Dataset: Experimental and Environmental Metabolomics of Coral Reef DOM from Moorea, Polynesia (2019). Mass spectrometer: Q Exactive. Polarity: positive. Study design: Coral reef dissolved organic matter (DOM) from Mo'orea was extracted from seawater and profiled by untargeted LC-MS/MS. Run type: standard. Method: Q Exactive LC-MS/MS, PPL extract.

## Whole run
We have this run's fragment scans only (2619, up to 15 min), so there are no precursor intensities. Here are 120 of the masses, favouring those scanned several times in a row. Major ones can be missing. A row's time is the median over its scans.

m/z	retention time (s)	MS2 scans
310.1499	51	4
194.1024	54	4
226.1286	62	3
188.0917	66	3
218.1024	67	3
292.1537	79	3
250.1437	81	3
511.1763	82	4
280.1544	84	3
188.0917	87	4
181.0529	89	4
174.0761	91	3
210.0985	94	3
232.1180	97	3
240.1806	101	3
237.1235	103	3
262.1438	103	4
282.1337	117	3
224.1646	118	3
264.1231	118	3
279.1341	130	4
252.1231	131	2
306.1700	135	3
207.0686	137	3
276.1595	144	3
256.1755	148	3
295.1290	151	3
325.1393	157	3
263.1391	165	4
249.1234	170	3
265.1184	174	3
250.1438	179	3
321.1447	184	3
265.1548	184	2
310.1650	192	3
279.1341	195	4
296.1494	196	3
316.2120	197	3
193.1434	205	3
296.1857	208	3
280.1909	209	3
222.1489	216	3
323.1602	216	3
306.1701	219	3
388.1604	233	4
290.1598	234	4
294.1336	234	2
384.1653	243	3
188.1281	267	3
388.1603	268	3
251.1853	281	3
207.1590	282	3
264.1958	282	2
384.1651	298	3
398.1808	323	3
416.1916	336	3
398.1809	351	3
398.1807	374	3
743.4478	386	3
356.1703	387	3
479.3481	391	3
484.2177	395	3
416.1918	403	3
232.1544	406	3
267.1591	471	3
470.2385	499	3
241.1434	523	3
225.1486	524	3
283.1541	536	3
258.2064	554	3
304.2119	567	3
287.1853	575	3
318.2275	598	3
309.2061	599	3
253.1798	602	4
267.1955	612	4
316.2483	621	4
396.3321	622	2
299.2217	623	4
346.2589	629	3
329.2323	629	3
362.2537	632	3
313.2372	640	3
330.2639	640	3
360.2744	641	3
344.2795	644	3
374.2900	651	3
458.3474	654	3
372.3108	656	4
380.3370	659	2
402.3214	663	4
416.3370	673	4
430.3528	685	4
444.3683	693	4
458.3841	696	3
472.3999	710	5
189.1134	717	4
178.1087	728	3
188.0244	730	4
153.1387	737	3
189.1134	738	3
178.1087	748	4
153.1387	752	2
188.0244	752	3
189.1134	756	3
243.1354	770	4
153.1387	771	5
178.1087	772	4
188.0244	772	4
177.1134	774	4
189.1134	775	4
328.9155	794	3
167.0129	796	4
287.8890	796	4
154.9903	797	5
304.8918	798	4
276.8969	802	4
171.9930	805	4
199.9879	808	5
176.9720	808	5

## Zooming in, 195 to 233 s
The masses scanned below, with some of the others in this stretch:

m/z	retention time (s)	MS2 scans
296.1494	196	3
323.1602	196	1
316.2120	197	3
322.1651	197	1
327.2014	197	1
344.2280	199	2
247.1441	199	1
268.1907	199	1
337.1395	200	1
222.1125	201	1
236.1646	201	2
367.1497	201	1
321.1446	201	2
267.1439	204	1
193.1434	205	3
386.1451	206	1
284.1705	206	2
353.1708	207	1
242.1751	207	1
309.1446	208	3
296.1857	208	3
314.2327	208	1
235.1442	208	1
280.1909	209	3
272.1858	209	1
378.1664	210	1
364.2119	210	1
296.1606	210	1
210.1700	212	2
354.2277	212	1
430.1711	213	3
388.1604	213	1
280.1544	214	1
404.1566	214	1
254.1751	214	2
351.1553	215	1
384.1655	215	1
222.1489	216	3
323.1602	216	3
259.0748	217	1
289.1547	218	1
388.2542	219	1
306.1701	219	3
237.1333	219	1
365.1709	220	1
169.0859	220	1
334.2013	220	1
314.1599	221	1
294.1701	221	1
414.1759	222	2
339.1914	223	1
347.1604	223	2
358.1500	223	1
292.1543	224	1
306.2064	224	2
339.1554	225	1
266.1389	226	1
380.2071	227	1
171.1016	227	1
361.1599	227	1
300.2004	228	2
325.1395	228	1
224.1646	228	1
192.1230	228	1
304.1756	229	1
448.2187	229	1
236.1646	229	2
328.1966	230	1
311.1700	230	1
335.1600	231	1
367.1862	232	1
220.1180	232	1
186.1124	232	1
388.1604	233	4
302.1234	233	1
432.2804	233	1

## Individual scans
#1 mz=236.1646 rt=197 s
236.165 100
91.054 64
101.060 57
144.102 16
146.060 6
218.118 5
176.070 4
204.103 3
Ion formula C14H22NO2+; adduct and structure open. Confidence 0.99.
Peaks:
- 236.165: precursor
- 144.102: C7H14NO2+ (C7H8 lost)
- 101.060: C5H9O2+
- 91.054: C7H7+
Candidates, with the chance of each:
- benzyl-(4-methoxy-4-oxobutyl)-dimethylazanium, COC(=O)CCC[N+](C)(C)Cc1ccccc1 as [M]+: 0.24
- 5-(1-phenylpropan-2-ylamino)pentanoic acid, CC(Cc1ccccc1)NCCCCC(=O)O as [M+H]+: 0.05
- not listed: 0.71

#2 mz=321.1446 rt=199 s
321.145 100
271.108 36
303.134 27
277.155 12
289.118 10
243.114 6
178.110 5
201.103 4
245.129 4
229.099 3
Ion formula C16H21N2O5+; adduct and structure open. Confidence 1.00.
Peaks:
- 321.145: precursor
- 303.134: C16H19N2O4+ (H2O lost)
- 289.118: C15H17N2O4+ (CH4O lost)
- 277.155: C15H21N2O3+ (CO2 lost)
- 271.108: C15H15N2O3+
- 245.129: C14H17N2O2+ (C2H4O3 lost)
- 201.103: C12H13N2O+
- 178.110: C10H14N2O+•

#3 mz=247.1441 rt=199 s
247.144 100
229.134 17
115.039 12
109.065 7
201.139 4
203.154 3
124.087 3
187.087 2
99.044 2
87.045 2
Ion formula C14H19N2O2+; adduct and structure open. Confidence 0.98.
Peaks:
- 247.144: precursor
- 229.134: C14H17N2O+ (H2O lost)
- 203.154: C13H19N2+ (CO2 lost)
- 201.139: C13H17N2+ (CH2O2 lost)
- 187.087: C11H11N2O+ (C3H8O lost)
- 109.065: C7H9O+
- 99.044: C5H7O2+

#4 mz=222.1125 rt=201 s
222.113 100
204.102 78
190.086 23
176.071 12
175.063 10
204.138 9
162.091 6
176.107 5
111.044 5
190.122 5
Likely formula C12H15NO3 ([M+H]+, ion C12H16NO3+). Confidence 0.91.
Peaks:
- 222.113: precursor
- 204.102: C12H14NO2+ (H2O lost)
- 190.086: C11H12NO2+ (CH4O lost)
- 176.107: C11H14NO+ (CH2O2 lost)
- 176.071: C10H10NO2+ (C2H6O lost)
- 175.063: C10H9NO2+•
- 162.091: C10H12NO+ (C2H4O2 lost)
- 111.044: C6H7O2+

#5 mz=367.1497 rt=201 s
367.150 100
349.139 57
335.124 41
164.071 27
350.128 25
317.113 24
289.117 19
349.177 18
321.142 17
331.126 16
Ion formula C17H23N2O7+; adduct and structure open. Confidence 0.97.
Peaks:
- 367.150: precursor
- 349.139: C17H21N2O6+ (H2O lost)
- 335.124: C16H19N2O6+ (CH4O lost)
- 317.113: C16H17N2O5+
- 164.071: C9H10NO2+

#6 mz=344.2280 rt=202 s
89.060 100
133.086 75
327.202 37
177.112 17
[M+NH4]+ of C14H30O8: heptaethylene glycol, OCCOCCOCCOCCOCCOCCOCCO. Confidence 0.96. Likely class: Organooxygen compounds.
Peaks:
- 327.202: C14H31O8+ (NH3 lost)
- 177.112: C8H17O4+ from *CCOCCOCCOCCO
- 133.086: C6H13O3+ from *CCOCCOCCO
- 89.060: C4H9O2+ from *CCOCCO
Candidates for C14H30O8 [M+NH4]+, with the chance of each:
- heptaethylene glycol, OCCOCCOCCOCCOCCOCCOCCO: 0.96
- not listed: 0.04

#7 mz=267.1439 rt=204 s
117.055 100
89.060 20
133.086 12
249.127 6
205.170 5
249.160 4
Likely formula C11H22O7 ([M+H]+, ion C11H23O7+). Confidence 1.00. Likely class: Carboxylic acids and derivatives.
Peaks:
- 133.086: C6H13O3+
- 117.055: C5H9O3+
- 89.060: C4H9O2+
Candidates for C11H22O7 [M+H]+, with the chance of each:
- COC(=O)COCCOCCOCCOCCO: 0.22
- not listed: 0.78

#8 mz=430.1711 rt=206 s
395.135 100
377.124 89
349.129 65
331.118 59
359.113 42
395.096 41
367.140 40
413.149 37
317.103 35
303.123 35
Ion formula C19H28NO10+; adduct and structure open. Confidence 1.00.
Peaks:
- 395.135: C19H23O9+ (H2O + NH3 lost)
- 377.124: C19H21O8+ (2 H2O + NH3 lost)
- 367.140: C18H23O8+ (CH5NO2 lost)
- 359.113: C19H19O7+
- 349.129: C18H21O7+
- 331.118: C18H19O6+
- 317.103: C17H17O6+
- 303.123: C17H19O5+

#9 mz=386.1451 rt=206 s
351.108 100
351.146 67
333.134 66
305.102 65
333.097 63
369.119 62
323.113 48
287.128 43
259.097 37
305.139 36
Likely formula C17H20O9 ([M+NH4]+, ion C17H24NO9+). Confidence 0.95.
Peaks:
- 369.119: C17H21O9+ (NH3 lost)
- 351.108: C17H19O8+ (H2O + NH3 lost)
- 333.097: C17H17O7+ (2 H2O + NH3 lost)
- 323.113: C16H19O7+ (CH5NO2 lost)
- 305.102: C16H17O6+
- 259.097: C15H15O4+

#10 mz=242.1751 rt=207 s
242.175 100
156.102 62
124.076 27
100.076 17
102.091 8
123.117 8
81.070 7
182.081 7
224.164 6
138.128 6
Tentative composition C13H24NO3+. Confidence 0.83.
Peaks:
- 242.175: precursor
- 224.164: C13H22NO2+ (H2O lost)
- 156.102: C8H14NO2+ (C5H10O lost)
- 138.128: C9H16N+
- 124.076: C7H10NO+
- 123.117: C9H15+
- 102.091: C5H12NO+
- 100.076: C5H10NO+
- 81.070: C6H9+

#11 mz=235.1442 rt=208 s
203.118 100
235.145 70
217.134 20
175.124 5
Likely formula C13H18N2O2 ([M+H]+, ion C13H19N2O2+). Confidence 0.74.
Peaks:
- 235.145: precursor
- 217.134: C13H17N2O+ (H2O lost)
- 203.118: C12H15N2O+ (CH4O lost)
- 175.124: C11H15N2+ (C2H4O2 lost)

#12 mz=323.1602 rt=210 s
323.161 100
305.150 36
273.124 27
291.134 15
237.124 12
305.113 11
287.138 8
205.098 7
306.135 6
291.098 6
Ion formula C16H23N2O5+; adduct and structure open. Confidence 0.97.
Peaks:
- 323.161: precursor
- 305.150: C16H21N2O4+ (H2O lost)
- 291.134: C15H19N2O4+ (CH4O lost)
- 273.124: C15H17N2O3+
- 237.124: C12H17N2O3+ (C4H6O2 lost)
- 205.098: C11H13N2O2+

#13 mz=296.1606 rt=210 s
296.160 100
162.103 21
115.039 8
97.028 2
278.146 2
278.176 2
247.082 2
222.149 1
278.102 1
Tentative composition C14H22N3O4+. Another ion of the same compound would help confirm this. Confidence 0.52.
Peaks:
- 296.160: precursor
- 222.149: C13H20NO2+ (CH2N2O2 lost)
- 162.103: C9H12N3+
- 115.039: C5H7O3+
- 97.028: C5H5O2+

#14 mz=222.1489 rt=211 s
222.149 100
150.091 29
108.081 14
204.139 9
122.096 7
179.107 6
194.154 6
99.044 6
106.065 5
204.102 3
Ion formula C13H20NO2+; adduct and structure open. Confidence 1.00.
Peaks:
- 222.149: precursor
- 204.139: C13H18NO+ (H2O lost)
- 194.154: C12H20NO+ (CO lost)
- 179.107: C11H15O2+ (C2H5N lost)
- 150.091: C9H12NO+ (C4H8O lost)
- 122.096: C8H12N+
- 108.081: C7H10N+
- 106.065: C7H8N+
- 99.044: C5H7O2+

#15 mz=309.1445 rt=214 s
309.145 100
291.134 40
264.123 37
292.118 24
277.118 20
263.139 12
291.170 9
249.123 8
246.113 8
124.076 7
Ion formula C15H21N2O5+; adduct and structure open. Confidence 0.99.
Peaks:
- 309.145: precursor
- 292.118: C15H18NO5+ (NH3 lost)
- 291.134: C15H19N2O4+ (H2O lost)
- 277.118: C14H17N2O4+ (CH4O lost)
- 264.123: C14H18NO4+ (CH3NO lost)
- 263.139: C14H19N2O3+ (CH2O2 lost)
- 249.123: C13H17N2O3+ (C2H4O2 lost)
- 246.113: C14H16NO3+ (CH5NO2 lost)
- 124.076: C7H10NO+

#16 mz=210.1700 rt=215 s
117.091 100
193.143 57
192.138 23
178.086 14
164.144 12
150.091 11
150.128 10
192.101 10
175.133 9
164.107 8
Likely formula C9H20O4 ([M+NH4]+, ion C9H24NO4+). Confidence 0.94. Likely class: Organooxygen compounds.
Peaks:
- 193.143: C9H21O4+ (NH3 lost)
- 175.133: C9H19O3+ (H2O + NH3 lost)
- 117.091: C6H13O2+

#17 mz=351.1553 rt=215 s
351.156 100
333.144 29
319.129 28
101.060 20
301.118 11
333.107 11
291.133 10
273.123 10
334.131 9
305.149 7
Ion formula C17H23N2O6+; adduct and structure open. Confidence 0.97.
Peaks:
- 351.156: precursor
- 333.144: C17H21N2O5+ (H2O lost)
- 319.129: C16H19N2O5+ (CH4O lost)
- 301.118: C16H17N2O4+
- 291.133: C15H19N2O4+ (C2H4O2 lost)
- 273.123: C15H17N2O3+ (C2H6O3 lost)
- 101.060: C5H9O2+

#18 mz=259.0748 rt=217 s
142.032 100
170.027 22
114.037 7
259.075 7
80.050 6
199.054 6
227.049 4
Likely formula C10H14N2O4S ([M+H]+, ion C10H15N2O4S+). Confidence 0.98. Likely class: Carboxylic acids and derivatives.
Peaks:
- 259.075: precursor
- 227.049: C9H11N2O3S+ (CH4O lost)
- 199.054: C8H11N2O2S+ (C2H4O2 lost)
- 170.027: C7H8NO2S+ (C3H7NO2 lost)
- 142.032: C6H8NOS+
- 114.037: C5H8NS+
- 80.050: C5H6N+

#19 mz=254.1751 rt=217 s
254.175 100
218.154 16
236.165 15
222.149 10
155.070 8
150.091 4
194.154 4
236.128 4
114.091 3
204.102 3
Ion formula C14H24NO3+; adduct and structure open. Confidence 0.99.
Peaks:
- 254.175: precursor
- 236.165: C14H22NO2+ (H2O lost)
- 222.149: C13H20NO2+ (CH4O lost)
- 218.154: C14H20NO+ (2 H2O lost)
- 194.154: C12H20NO+ (C2H4O2 lost)
- 155.070: C8H11O3+ (C6H13N lost)
- 150.091: C9H12NO+
- 114.091: C6H12NO+

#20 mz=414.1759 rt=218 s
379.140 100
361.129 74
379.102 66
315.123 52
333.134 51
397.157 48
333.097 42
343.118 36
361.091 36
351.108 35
Likely formula C19H24O9 ([M+NH4]+, ion C19H28NO9+). Confidence 0.98.
Peaks:
- 379.140: C19H23O8+ (H2O + NH3 lost)
- 361.129: C19H21O7+ (2 H2O + NH3 lost)
- 351.108: C17H19O8+
- 343.118: C19H19O6+
- 333.134: C18H21O6+
- 333.097: C17H17O7+
- 315.123: C18H19O5+

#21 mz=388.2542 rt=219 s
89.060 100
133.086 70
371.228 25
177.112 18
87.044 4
[M+NH4]+ of C16H34O9: Octaethylene glycol, OCCOCCOCCOCCOCCOCCOCCOCCO. Confidence 0.91. Likely class: Organooxygen compounds.
Peaks:
- 371.228: C16H35O9+ (NH3 lost)
- 177.112: C8H17O4+ from *CCOCCOCCOCCO
- 133.086: C6H13O3+ from *CCOCCOCCO
- 89.060: C4H9O2+ from *CCOCCO
- 87.044: C4H7O2+
Candidates for C16H34O9 [M+NH4]+, with the chance of each:
- Octaethylene glycol, OCCOCCOCCOCCOCCOCCOCCOCCO: 0.91
- not listed: 0.09

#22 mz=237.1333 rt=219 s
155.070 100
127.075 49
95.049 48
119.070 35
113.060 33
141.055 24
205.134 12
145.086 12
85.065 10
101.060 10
Likely formula C10H20O6 ([M+H]+, ion C10H21O6+). Confidence 0.99.
Peaks:
- 155.070: C8H11O3+
- 145.086: C7H13O3+ (C3H8O3 lost)
- 141.055: C7H9O3+
- 127.075: C7H11O2+
- 119.070: C5H11O3+
- 113.060: C6H9O2+
- 101.060: C5H9O2+
- 95.049: C6H7O+
- 85.065: C5H9O+

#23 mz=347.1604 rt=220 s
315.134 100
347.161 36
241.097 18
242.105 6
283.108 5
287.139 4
Ion formula C18H23N2O5+; adduct and structure open. Confidence 1.00.
Peaks:
- 347.161: precursor
- 315.134: C17H19N2O4+ (CH4O lost)
- 287.139: C16H19N2O3+ (C2H4O2 lost)
- 283.108: C16H15N2O3+
- 241.097: C14H13N2O2+

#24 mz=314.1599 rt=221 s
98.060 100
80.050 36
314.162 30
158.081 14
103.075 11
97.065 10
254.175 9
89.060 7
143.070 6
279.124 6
Ion formula C15H24NO6+; adduct and structure open. Confidence 0.99.
Peaks:
- 314.162: precursor
- 158.081: C7H12NO3+
- 143.070: C7H11O3+
- 103.075: C5H11O2+
- 98.060: C5H8NO+
- 97.065: C6H9O+
- 89.060: C4H9O2+
- 80.050: C5H6N+

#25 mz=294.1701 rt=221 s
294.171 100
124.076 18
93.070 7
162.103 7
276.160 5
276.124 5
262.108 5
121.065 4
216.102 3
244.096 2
Ion formula C16H24NO4+; adduct and structure open. Confidence 0.91.
Peaks:
- 294.171: precursor
- 276.160: C16H22NO3+ (H2O lost)
- 216.102: C13H14NO2+
- 124.076: C7H10NO+
- 121.065: C8H9O+
- 93.070: C7H9+

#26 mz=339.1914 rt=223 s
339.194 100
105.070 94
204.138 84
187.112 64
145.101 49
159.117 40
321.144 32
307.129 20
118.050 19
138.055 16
Level 4: C17H26N2O5 | [M+H]+.
Peaks:
- 339.194: precursor
- 204.138: C13H18NO+
- 187.112: C13H15O+
- 159.117: C12H15+
- 145.101: C11H13+
- 138.055: C7H8NO2+
- 118.050: C4H8NO3+
- 105.070: C8H9+

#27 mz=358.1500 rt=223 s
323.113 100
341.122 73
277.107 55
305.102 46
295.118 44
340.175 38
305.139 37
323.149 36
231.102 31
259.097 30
Ion formula C16H24NO8+; adduct and structure open. Confidence 1.00.
Peaks:
- 341.122: C16H21O8+ (NH3 lost)
- 323.113: C16H19O7+ (H2O + NH3 lost)
- 305.102: C16H17O6+ (2 H2O + NH3 lost)
- 295.118: C15H19O6+ (CH5NO2 lost)
- 277.107: C15H17O5+
- 259.097: C15H15O4+
- 231.102: C14H15O3+

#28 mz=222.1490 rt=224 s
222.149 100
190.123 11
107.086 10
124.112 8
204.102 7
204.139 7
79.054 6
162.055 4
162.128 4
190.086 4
Ion formula C13H20NO2+; adduct and structure open. Confidence 0.98.
Peaks:
- 222.149: precursor
- 204.139: C13H18NO+ (H2O lost)
- 190.123: C12H16NO+ (CH4O lost)
- 162.128: C11H16N+ (C2H4O2 lost)
- 124.112: C8H14N+ (C5H6O2 lost)
- 107.086: C8H11+
- 79.054: C6H7+

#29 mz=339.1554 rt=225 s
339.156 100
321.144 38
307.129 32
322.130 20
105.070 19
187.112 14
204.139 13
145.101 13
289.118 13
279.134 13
Ion formula C16H23N2O6+; adduct and structure open. Confidence 0.98.
Peaks:
- 339.156: precursor
- 321.144: C16H21N2O5+ (H2O lost)
- 307.129: C15H19N2O5+ (CH4O lost)
- 289.118: C15H17N2O4+
- 279.134: C14H19N2O4+ (C2H4O2 lost)
- 204.139: C13H18NO+
- 187.112: C13H15O+
- 145.101: C11H13+
- 105.070: C8H9+

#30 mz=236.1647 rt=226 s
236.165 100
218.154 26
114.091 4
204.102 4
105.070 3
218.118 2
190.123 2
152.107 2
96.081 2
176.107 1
Ion formula C14H22NO2+; adduct and structure open. Confidence 1.00.
Peaks:
- 236.165: precursor
- 218.154: C14H20NO+ (H2O lost)
- 190.123: C12H16NO+ (C2H6O lost)
- 176.107: C11H14NO+ (C3H8O lost)
- 152.107: C9H14NO+ (C5H8O lost)
- 114.091: C6H12NO+
- 105.070: C8H9+
- 96.081: C6H10N+

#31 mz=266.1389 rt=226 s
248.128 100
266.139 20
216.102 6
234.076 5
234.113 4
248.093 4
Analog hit: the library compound | CCCNc1c(O)cccc1C(=O)O | [M+H]+ | delta +70.0419 | +C4H6O. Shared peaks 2, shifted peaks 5. So [M+H]+ of C14H19NO4. The link is tentative.
Peaks:
- 266.139: precursor
- 248.128: C14H18NO3+ (H2O lost)

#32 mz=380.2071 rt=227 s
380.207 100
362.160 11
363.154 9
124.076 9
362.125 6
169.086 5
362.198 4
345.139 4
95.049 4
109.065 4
Tentative composition C20H30NO6+. Confidence 0.57.
Peaks:
- 380.207: precursor
- 169.086: C9H13O3+
- 124.076: C7H10NO+
- 109.065: C7H9O+
- 95.049: C6H7O+

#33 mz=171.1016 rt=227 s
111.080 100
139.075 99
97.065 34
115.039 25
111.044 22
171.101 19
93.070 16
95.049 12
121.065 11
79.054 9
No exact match. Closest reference: Methyl jasmonate, CCC=CCC1C(=O)CCC1CC(=O)OC ([M+H]+ 225.1485), shifted by -54.0470 (-C4H6). (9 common, 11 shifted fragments) Ion C9H15O3+, neutral C9H14O3. The scaffold is a hypothesis.
Peaks:
- 171.101: precursor
- 139.075: C8H11O2+ (CH4O lost)
- 121.065: C8H9O+
- 115.039: C5H7O3+ (C4H8 lost)
- 111.080: C7H11O+ (C2H4O2 lost)
- 111.044: C6H7O2+ (C3H8O lost)
- 97.065: C6H9O+ (C3H6O2 lost)
- 95.049: C6H7O+ (C3H8O2 lost)
- 93.070: C7H9+ (C2H6O3 lost)
- 79.054: C6H7+ (C3H8O3 lost)

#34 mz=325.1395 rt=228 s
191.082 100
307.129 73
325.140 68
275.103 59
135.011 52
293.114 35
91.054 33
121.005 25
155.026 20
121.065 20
Likely formula C15H20N2O6 ([M+H]+, ion C15H21N2O6+). Confidence 0.79.
Peaks:
- 325.140: precursor
- 307.129: C15H19N2O5+ (H2O lost)
- 293.114: C14H17N2O5+ (CH4O lost)
- 275.103: C14H15N2O4+
- 191.082: C10H11N2O2+
- 121.065: C8H9O+
- 91.054: C7H7+

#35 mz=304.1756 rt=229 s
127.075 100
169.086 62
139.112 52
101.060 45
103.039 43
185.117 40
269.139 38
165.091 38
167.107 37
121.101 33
Ion formula C14H26NO6+; adduct and structure open. Confidence 1.00.
Peaks:
- 269.139: C14H21O5+ (H2O + NH3 lost)
- 185.117: C10H17O3+
- 169.086: C9H13O3+
- 167.107: C10H15O2+
- 165.091: C10H13O2+
- 139.112: C9H15O+
- 127.075: C7H11O2+
- 121.101: C9H13+
- 103.039: C4H7O3+
- 101.060: C5H9O2+

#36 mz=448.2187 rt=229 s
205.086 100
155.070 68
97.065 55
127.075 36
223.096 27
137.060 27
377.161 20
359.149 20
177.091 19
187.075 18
Likely formula C20H30O10 ([M+NH4]+, ion C20H34NO10+). Confidence 0.97.
Peaks:
- 359.149: C20H23O6+
- 223.096: C12H15O4+
- 205.086: C12H13O3+
- 187.075: C12H11O2+
- 177.091: C11H13O2+
- 155.070: C8H11O3+
- 137.060: C8H9O2+
- 127.075: C7H11O2+
- 97.065: C6H9O+

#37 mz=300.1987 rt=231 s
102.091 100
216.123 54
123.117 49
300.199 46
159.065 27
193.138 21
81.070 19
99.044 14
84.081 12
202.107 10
Small ions: 123.117 C9H15+, 102.091 C5H12NO+, 99.044 C5H7O2+, 84.081 C5H10N+, 81.070 C6H9+.

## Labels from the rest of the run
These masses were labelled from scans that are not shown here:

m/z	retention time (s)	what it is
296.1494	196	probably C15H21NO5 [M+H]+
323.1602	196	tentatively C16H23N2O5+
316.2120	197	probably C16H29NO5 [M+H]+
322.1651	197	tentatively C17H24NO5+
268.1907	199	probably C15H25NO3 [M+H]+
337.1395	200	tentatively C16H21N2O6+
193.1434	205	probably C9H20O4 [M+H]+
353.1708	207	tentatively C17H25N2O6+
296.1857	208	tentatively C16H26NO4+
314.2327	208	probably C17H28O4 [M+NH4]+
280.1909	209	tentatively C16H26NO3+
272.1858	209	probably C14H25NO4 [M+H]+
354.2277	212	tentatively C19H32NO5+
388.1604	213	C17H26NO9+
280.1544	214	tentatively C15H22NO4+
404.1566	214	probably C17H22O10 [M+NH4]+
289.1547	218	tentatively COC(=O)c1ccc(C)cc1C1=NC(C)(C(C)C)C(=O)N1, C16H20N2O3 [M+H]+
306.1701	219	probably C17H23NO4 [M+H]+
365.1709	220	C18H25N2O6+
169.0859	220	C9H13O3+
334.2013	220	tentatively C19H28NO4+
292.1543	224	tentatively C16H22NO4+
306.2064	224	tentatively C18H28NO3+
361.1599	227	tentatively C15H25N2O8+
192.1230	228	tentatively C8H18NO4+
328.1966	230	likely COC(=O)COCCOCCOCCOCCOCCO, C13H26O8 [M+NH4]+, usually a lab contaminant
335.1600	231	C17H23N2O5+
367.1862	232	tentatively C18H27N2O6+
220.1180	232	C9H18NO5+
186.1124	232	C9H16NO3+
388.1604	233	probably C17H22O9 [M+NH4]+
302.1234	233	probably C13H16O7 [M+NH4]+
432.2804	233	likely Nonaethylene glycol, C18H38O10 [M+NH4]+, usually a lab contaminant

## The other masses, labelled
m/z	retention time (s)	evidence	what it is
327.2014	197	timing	probably [M+H]+ of the molecule that gives 344.2280 (heptaethylene glycol), usually a lab contaminant
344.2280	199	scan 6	heptaethylene glycol, C14H30O8 [M+NH4]+, usually a lab contaminant
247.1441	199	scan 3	C14H19N2O2+
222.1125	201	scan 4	probably C12H15NO3 [M+H]+
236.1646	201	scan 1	C14H22NO2+
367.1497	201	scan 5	C17H23N2O7+
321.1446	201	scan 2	C16H21N2O5+
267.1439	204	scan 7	probably C11H22O7 [M+H]+
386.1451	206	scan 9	probably C17H20O9 [M+NH4]+
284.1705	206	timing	probably [M+NH4]+ of the molecule that gives 267.1439 (C11H22O7)
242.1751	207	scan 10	tentatively C13H24NO3+
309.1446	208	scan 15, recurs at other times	C15H21N2O5+ (perhaps background, or a peak's tail)
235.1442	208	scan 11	probably C13H18N2O2 [M+H]+
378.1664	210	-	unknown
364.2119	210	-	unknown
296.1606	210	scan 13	tentatively C14H22N3O4+
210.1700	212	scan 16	probably C9H20O4 [M+NH4]+
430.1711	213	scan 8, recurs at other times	C19H28NO10+ (perhaps background, or a peak's tail)
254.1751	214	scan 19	C14H24NO3+
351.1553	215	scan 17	C17H23N2O6+
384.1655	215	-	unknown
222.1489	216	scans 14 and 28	C13H20NO2+
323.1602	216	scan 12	C16H23N2O5+
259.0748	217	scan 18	probably C10H14N2O4S [M+H]+
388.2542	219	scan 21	Octaethylene glycol, C16H34O9 [M+NH4]+, usually a lab contaminant
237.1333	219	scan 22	probably C10H20O6 [M+H]+
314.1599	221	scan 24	C15H24NO6+
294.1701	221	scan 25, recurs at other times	C16H24NO4+ (perhaps background, or a peak's tail)
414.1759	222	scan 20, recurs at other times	probably C19H24O9 [M+NH4]+ (perhaps background, or a peak's tail)
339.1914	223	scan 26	probably C17H26N2O5 [M+H]+
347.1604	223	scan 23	C18H23N2O5+
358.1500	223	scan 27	C16H24NO8+
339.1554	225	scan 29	C16H23N2O6+
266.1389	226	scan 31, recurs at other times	probably C14H19NO4 [M+H]+ (perhaps background, or a peak's tail)
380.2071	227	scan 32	tentatively C20H30NO6+
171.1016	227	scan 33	probably C9H14O3 [M+H]+
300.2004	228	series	likely a PEG-type polymer or detergent, one of a series 44.026 Da apart in neutral mass
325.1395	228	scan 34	probably C15H20N2O6 [M+H]+
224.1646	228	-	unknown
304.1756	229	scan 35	C14H26NO6+
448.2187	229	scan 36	probably C20H30O10 [M+NH4]+
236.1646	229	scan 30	C14H22NO2+
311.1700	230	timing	probably [M+H]+ of the molecule that gives 328.1966 (likely COC(=O)COCCOCCOCCOCCOCCO), usually a lab contaminant

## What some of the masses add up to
- At 199 s, 2 masses probably come from one molecule, heptaethylene glycol (C14H30O8), usually a lab contaminant: 344.2280 [M+NH4]+ and 327.2014 [M+H]+.
- At 204 s, 2 masses probably come from one molecule, C11H22O7: 267.1439 [M+H]+ and 284.1705 [M+NH4]+.
- At 230 s, 2 masses probably come from one molecule, likely COC(=O)COCCOCCOCCOCCOCCO (C13H26O8), usually a lab contaminant: 328.1966 [M+NH4]+ and 311.1700 [M+H]+.